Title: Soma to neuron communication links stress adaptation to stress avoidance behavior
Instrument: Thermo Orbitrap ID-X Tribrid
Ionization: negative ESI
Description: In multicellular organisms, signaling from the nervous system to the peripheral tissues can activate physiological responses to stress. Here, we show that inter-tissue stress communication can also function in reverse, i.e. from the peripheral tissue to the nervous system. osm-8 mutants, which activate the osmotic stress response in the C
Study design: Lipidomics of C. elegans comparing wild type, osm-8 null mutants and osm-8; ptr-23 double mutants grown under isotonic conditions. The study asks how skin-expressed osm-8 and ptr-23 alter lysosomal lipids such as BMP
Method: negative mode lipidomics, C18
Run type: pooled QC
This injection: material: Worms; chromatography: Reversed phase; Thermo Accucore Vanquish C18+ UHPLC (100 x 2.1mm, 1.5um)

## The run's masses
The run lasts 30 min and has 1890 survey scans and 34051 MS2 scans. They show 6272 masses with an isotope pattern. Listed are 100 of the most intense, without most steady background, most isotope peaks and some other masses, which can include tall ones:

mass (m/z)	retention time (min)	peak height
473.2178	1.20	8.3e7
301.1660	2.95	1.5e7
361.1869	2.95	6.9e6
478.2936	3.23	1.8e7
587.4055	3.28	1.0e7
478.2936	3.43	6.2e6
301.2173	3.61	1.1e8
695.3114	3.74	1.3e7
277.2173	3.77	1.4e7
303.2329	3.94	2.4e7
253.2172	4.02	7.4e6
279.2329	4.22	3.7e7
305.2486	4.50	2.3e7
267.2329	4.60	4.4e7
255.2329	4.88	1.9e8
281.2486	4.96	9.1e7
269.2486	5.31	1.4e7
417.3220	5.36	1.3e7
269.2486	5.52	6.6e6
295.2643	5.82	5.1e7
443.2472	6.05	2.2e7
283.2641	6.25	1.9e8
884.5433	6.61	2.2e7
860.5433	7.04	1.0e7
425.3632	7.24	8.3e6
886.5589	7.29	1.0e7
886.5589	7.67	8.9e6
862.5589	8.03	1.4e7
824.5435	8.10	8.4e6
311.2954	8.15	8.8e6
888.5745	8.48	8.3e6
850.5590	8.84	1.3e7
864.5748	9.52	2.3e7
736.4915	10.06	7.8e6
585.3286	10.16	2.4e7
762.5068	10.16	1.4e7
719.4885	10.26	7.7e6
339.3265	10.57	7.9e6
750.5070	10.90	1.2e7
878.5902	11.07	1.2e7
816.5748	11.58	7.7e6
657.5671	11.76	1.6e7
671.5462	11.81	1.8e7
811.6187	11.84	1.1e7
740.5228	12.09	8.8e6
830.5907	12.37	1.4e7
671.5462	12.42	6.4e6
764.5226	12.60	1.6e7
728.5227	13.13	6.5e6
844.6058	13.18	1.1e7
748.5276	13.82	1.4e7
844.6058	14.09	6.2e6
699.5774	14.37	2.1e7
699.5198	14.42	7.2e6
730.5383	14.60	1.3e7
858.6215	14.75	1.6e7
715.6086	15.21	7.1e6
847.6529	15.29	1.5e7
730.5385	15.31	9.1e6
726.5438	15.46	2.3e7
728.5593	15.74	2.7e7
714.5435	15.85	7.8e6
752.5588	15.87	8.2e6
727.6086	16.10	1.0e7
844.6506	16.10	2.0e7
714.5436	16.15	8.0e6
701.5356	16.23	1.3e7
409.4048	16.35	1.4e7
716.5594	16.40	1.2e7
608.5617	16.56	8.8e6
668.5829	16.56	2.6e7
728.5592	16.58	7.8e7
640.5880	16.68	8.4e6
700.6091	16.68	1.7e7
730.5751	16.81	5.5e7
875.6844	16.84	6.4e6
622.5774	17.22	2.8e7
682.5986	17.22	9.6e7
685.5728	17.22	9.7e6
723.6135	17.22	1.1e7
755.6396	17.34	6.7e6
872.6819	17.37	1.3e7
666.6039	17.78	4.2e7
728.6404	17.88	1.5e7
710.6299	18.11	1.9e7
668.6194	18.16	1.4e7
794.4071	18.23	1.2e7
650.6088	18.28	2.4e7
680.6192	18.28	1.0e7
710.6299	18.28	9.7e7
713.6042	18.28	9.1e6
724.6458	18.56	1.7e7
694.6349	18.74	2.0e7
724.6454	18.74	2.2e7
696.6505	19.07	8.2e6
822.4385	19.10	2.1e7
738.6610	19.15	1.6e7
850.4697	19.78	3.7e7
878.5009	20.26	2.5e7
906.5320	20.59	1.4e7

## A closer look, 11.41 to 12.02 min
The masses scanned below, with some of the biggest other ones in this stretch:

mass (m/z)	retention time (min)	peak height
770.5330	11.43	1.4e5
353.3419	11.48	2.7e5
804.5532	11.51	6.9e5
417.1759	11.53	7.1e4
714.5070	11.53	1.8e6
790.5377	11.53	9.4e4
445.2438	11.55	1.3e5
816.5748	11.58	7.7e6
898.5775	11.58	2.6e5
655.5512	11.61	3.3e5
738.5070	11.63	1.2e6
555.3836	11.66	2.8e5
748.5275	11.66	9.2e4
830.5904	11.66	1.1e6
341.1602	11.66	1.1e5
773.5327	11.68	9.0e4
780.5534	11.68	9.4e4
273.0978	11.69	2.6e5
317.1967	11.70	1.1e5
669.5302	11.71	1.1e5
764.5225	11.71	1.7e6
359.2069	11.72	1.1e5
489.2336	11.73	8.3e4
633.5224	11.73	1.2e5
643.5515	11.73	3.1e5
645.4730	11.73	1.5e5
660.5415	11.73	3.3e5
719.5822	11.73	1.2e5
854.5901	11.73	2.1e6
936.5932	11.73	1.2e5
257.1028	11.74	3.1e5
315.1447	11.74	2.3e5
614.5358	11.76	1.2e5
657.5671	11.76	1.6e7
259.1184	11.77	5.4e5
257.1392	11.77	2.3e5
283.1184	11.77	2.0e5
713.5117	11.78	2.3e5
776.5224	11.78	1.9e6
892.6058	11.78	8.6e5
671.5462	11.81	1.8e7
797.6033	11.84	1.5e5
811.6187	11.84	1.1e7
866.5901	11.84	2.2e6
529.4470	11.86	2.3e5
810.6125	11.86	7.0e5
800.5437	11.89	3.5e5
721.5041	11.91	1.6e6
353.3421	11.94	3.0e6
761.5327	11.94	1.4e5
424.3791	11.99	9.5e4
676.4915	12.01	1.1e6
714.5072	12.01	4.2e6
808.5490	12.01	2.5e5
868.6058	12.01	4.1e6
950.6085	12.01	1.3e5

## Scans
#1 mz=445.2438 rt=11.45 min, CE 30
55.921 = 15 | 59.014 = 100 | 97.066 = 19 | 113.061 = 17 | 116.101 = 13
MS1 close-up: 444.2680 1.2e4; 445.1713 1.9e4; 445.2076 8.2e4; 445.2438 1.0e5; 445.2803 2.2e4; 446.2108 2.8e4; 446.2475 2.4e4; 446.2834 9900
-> The ion is C22H37O9-. Confidence 0.91.
Peaks:
59.014 C2H3O2-
97.066 C6H9O-
113.061 C6H9O2-

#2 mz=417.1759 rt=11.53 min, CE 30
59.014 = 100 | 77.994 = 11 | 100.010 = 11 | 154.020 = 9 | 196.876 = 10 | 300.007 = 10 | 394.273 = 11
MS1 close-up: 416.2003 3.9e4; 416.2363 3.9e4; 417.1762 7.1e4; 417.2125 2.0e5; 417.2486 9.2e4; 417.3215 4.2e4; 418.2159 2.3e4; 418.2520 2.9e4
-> The ion is C19H29O10-. This scan alone may not settle the call. Confidence 0.96. The spectrum may be mixed.
Peaks:
59.014 C2H3O2-

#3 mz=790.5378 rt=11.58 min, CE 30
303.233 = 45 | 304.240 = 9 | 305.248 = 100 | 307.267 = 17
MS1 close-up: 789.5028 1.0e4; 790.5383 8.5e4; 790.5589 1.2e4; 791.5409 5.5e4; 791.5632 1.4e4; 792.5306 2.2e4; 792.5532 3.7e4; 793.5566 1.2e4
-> Likely formula C45H78NO8P ([M-H]-, ion C45H77NO8P-). Confidence 0.99.
Peaks:
303.233 C20H31O2-
305.248 C20H33O2-

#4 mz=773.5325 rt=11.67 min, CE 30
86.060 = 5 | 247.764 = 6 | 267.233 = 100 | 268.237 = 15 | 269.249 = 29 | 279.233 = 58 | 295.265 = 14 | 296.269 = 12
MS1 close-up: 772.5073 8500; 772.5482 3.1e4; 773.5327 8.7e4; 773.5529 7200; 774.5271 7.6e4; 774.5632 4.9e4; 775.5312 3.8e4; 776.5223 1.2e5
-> Likely formula C42H79O10P ([M-H]-, ion C42H78O10P-). Confidence 0.91. Likely class: Glycerophospholipids.
Peaks:
267.233 C17H31O2-
269.249 C17H33O2-
279.233 C18H31O2-
295.265 C19H35O2-

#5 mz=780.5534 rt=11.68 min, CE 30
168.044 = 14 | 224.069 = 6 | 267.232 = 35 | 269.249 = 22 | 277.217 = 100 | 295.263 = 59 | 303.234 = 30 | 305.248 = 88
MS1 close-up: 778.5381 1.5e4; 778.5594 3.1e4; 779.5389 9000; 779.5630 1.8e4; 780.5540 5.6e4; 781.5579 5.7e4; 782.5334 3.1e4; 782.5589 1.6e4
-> Likely formula C44H80NO8P ([M-H]-, ion C44H79NO8P-). Confidence 0.98.
Peaks:
168.044 C4H11NO4P-
224.069 C7H15NO5P-
267.232 C17H31O2-
269.249 C17H33O2-
277.217 C18H29O2-
303.234 C20H31O2-
305.248 C20H33O2-

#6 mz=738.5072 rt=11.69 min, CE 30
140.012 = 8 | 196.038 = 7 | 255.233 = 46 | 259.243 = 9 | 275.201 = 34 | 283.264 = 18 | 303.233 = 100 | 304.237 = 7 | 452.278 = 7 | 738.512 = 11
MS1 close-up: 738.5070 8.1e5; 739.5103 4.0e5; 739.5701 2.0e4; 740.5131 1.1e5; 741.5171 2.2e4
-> phosphatidylethanolamine; PE 36:4; C41H74NO8P; [M-H]-.
Peaks:
140.012 C2H7NO4P-
196.038 C5H11NO5P-
255.233 C16H31O2-
259.243 C19H31-
275.201 C18H27O2-
283.264 C18H35O2-
303.233 C20H31O2-
452.278 C21H43NO7P-
738.512 C41H73NO8P- (precursor)

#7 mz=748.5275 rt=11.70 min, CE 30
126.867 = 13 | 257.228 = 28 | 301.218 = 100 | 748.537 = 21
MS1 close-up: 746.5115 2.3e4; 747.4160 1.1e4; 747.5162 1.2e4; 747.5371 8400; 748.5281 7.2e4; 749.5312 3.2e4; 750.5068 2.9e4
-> Likely formula C43H76NO7P ([M-H]-, ion C43H75NO7P-). Confidence 0.74.
Peaks:
257.228 C19H29-
748.537 C43H75NO7P- (precursor)

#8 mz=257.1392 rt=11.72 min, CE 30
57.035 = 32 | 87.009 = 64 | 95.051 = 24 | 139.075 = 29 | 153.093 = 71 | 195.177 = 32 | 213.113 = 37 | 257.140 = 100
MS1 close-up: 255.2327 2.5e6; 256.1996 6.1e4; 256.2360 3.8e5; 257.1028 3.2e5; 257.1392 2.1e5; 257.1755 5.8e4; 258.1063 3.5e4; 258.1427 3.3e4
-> The ion is C13H21O5-. This scan alone may not settle the call. Confidence 0.97. The spectrum may be mixed.
Peaks:
57.035 C3H5O-
87.009 C3H3O3-
153.093 C9H13O2-
213.113 C11H17O4-
257.140 C13H21O5- (precursor)

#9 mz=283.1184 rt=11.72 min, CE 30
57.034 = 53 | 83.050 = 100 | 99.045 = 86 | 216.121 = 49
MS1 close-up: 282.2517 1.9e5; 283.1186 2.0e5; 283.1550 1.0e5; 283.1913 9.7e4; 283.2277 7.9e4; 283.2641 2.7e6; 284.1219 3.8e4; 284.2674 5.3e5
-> The ion is C14H19O6-. This scan alone may not settle the call. Confidence 0.93. The spectrum may be mixed.
Peaks:
57.034 C3H5O-
83.050 C5H7O-
99.045 C5H7O2-

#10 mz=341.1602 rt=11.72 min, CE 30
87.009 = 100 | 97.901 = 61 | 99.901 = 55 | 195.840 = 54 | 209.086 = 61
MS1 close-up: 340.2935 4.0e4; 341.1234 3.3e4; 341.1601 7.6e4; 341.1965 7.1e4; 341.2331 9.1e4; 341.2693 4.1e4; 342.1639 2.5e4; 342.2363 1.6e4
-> The ion is C17H25O7-. This scan alone may not settle the call. The spectrum may be mixed.

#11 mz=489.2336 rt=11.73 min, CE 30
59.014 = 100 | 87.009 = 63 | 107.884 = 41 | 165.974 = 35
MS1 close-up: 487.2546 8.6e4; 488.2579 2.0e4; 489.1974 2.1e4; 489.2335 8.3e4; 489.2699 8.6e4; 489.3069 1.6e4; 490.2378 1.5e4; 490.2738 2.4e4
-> Best ion formula, uncertain: C23H37O11-. Another ion of the same compound would help confirm this. Confidence 0.68. The spectrum may be mixed.
Peaks:
59.014 C2H3O2-
87.009 C3H3O3-

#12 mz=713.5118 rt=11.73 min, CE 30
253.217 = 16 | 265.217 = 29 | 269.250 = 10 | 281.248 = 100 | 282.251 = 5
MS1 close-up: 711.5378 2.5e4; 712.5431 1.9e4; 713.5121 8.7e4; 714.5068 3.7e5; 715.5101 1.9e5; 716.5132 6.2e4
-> Likely formula C40H75O8P ([M-H]-, ion C40H74O8P-). Confidence 0.98.
Ranked candidates for C40H75O8P [M-H]-:
CCCCC=CCC=CCCCCCCCC(=O)OC(COC(=O)CCCCCCCCCCCCCCCCCC)COP(=O)(O)OC: 0.07
CCCCCCC=CCC=CCCCCCCCC(=O)OC(COC(=O)CCCCCCCCCCCCCCCC)COP(=O)(O)OC: 0.05
something else: 0.88
Peaks:
253.217 C16H29O2-
265.217 C17H29O2-
281.248 C18H33O2-

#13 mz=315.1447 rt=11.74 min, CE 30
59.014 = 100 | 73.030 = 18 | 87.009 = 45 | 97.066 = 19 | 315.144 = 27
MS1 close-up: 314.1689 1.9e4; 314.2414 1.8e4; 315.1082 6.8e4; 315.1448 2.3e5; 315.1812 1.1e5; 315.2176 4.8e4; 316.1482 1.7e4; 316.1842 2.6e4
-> Best ion formula, uncertain: C15H23O7-. Confidence 0.84. The spectrum may be mixed.
Peaks:
59.014 C2H3O2-
73.030 C3H5O2-
87.009 C3H3O3-
97.066 C6H9O-
315.144 C15H23O7- (precursor)

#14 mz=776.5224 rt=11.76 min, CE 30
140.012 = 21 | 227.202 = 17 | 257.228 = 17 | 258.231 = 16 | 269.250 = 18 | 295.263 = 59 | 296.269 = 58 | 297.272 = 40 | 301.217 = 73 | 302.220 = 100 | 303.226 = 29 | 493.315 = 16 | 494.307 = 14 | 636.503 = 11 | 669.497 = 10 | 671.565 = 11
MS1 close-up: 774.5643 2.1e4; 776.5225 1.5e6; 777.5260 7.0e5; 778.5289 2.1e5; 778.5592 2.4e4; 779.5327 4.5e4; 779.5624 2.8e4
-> Level 3: PE 19:1_20:5 | C44H76NO8P | [M-H]-.
Peaks:
140.012 C2H7NO4P-
227.202 C14H27O2-
257.228 C19H29-
301.217 C20H29O2-

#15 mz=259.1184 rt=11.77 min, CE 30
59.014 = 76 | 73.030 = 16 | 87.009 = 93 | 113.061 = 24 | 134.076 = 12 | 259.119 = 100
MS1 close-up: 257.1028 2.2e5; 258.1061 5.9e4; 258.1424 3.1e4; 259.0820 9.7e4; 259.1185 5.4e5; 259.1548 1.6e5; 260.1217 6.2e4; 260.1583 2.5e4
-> The ion is C12H19O6-. Confidence 0.99.
Peaks:
59.014 C2H3O2-
73.030 C3H5O2-
87.009 C3H3O3-
113.061 C6H9O2-
259.119 C12H19O6- (precursor)

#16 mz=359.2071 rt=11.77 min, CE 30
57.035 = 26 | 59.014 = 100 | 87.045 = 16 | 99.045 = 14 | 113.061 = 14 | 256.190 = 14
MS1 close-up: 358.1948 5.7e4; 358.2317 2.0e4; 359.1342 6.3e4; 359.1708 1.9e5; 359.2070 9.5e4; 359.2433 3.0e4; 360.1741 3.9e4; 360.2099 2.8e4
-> The ion is C18H31O7-. Confidence 0.98.
Peaks:
57.035 C3H5O-
59.014 C2H3O2-
87.045 C4H7O2-
99.045 C5H7O2-
113.061 C6H9O2-

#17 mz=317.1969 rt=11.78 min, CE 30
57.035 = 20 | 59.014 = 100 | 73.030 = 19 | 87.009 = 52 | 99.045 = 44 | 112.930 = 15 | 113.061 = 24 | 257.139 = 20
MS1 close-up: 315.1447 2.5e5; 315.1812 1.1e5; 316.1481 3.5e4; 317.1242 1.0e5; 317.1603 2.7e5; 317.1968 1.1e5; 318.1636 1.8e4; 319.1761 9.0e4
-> The ion is C16H29O6-. Confidence 0.98.
Peaks:
57.035 C3H5O-
59.014 C2H3O2-
73.030 C3H5O2-
87.009 C3H3O3-
99.045 C5H7O2-
113.061 C6H9O2-
257.139 C13H21O5-

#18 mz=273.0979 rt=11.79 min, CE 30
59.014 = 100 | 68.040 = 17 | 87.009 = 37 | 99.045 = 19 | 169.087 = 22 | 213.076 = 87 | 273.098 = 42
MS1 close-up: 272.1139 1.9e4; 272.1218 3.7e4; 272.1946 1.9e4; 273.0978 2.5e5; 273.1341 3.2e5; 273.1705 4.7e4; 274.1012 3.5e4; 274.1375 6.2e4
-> The ion is C12H17O7-. Confidence 0.99.
Peaks:
59.014 C2H3O2-
87.009 C3H3O3-
99.045 C5H7O2-
169.087 C9H13O3-
213.076 C10H13O5-
273.098 C12H17O7- (precursor)

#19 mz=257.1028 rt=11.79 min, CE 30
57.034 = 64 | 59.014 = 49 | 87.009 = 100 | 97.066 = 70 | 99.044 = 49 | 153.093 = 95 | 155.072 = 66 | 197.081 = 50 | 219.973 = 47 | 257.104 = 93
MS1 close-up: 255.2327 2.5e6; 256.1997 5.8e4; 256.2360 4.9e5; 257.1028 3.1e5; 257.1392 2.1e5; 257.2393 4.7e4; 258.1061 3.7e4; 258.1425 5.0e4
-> The ion is C12H17O6-. Confidence 0.99.
Peaks:
57.034 C3H5O-
59.014 C2H3O2-
87.009 C3H3O3-
97.066 C6H9O-
153.093 C9H13O2-
155.072 C8H11O3-
197.081 C10H13O4-
257.104 C12H17O6- (precursor)

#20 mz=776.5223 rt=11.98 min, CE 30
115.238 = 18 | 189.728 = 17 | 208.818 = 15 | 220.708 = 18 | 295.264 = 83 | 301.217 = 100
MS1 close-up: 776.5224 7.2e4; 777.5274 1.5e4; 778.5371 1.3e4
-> Best ion formula, uncertain: C44H75NO8P-.
Peaks:
295.264 C19H35O2-
301.217 C20H29O2-

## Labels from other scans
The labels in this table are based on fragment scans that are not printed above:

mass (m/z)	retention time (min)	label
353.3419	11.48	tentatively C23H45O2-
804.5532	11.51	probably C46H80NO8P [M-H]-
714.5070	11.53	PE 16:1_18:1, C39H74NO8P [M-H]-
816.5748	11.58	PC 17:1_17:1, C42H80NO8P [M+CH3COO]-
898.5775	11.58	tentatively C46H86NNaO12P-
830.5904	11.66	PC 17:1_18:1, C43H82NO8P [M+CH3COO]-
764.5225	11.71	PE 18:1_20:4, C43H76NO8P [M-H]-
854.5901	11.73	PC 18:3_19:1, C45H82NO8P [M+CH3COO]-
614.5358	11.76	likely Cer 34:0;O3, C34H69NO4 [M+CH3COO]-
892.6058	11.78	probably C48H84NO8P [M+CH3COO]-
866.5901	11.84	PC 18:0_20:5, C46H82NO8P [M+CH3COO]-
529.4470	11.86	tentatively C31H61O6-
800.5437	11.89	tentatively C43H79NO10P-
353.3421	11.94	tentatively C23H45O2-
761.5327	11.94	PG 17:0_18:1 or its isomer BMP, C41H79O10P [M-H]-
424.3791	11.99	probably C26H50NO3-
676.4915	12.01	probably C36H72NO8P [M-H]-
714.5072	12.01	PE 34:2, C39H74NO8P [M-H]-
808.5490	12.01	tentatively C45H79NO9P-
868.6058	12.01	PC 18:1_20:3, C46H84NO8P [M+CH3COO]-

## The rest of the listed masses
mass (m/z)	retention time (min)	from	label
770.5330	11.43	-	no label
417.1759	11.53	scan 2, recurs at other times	probably C19H29O10- (the spectrum may be mixed) (perhaps background, or a peak's tail)
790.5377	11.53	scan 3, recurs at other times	probably C45H78NO8P [M-H]- (perhaps background, or a peak's tail)
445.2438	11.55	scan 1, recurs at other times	C22H37O9- (perhaps background, or a peak's tail)
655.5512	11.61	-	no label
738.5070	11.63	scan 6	PE 36:4, C41H74NO8P [M-H]-
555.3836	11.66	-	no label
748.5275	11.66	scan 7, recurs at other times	probably C43H76NO7P [M-H]- (perhaps background, or a peak's tail)
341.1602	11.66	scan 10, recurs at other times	probably C17H25O7- (the spectrum may be mixed) (perhaps background, or a peak's tail)
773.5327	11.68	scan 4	probably C42H79O10P [M-H]-
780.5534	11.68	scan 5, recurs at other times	probably C44H80NO8P [M-H]- (perhaps background, or a peak's tail)
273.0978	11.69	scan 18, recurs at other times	C12H17O7- (perhaps background, or a peak's tail)
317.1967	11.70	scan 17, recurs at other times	C16H29O6- (perhaps background, or a peak's tail)
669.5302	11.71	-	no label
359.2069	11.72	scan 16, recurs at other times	C18H31O7- (perhaps background, or a peak's tail)
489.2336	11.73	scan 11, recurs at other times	tentatively C23H37O11- (the spectrum may be mixed) (perhaps background, or a peak's tail)
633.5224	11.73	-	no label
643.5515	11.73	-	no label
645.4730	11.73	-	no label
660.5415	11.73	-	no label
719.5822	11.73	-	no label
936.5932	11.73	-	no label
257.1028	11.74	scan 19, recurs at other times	C12H17O6- (perhaps background, or a peak's tail)
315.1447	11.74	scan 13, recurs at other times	tentatively C15H23O7- (the spectrum may be mixed) (perhaps background, or a peak's tail)
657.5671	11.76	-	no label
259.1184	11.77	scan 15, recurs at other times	C12H19O6- (perhaps background, or a peak's tail)
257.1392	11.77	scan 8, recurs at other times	probably C13H21O5- (the spectrum may be mixed) (perhaps background, or a peak's tail)
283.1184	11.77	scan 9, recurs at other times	probably C14H19O6- (the spectrum may be mixed) (perhaps background, or a peak's tail)
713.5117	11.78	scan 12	probably C40H75O8P [M-H]-
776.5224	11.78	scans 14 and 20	PE 19:1_20:5, C44H76NO8P [M-H]-
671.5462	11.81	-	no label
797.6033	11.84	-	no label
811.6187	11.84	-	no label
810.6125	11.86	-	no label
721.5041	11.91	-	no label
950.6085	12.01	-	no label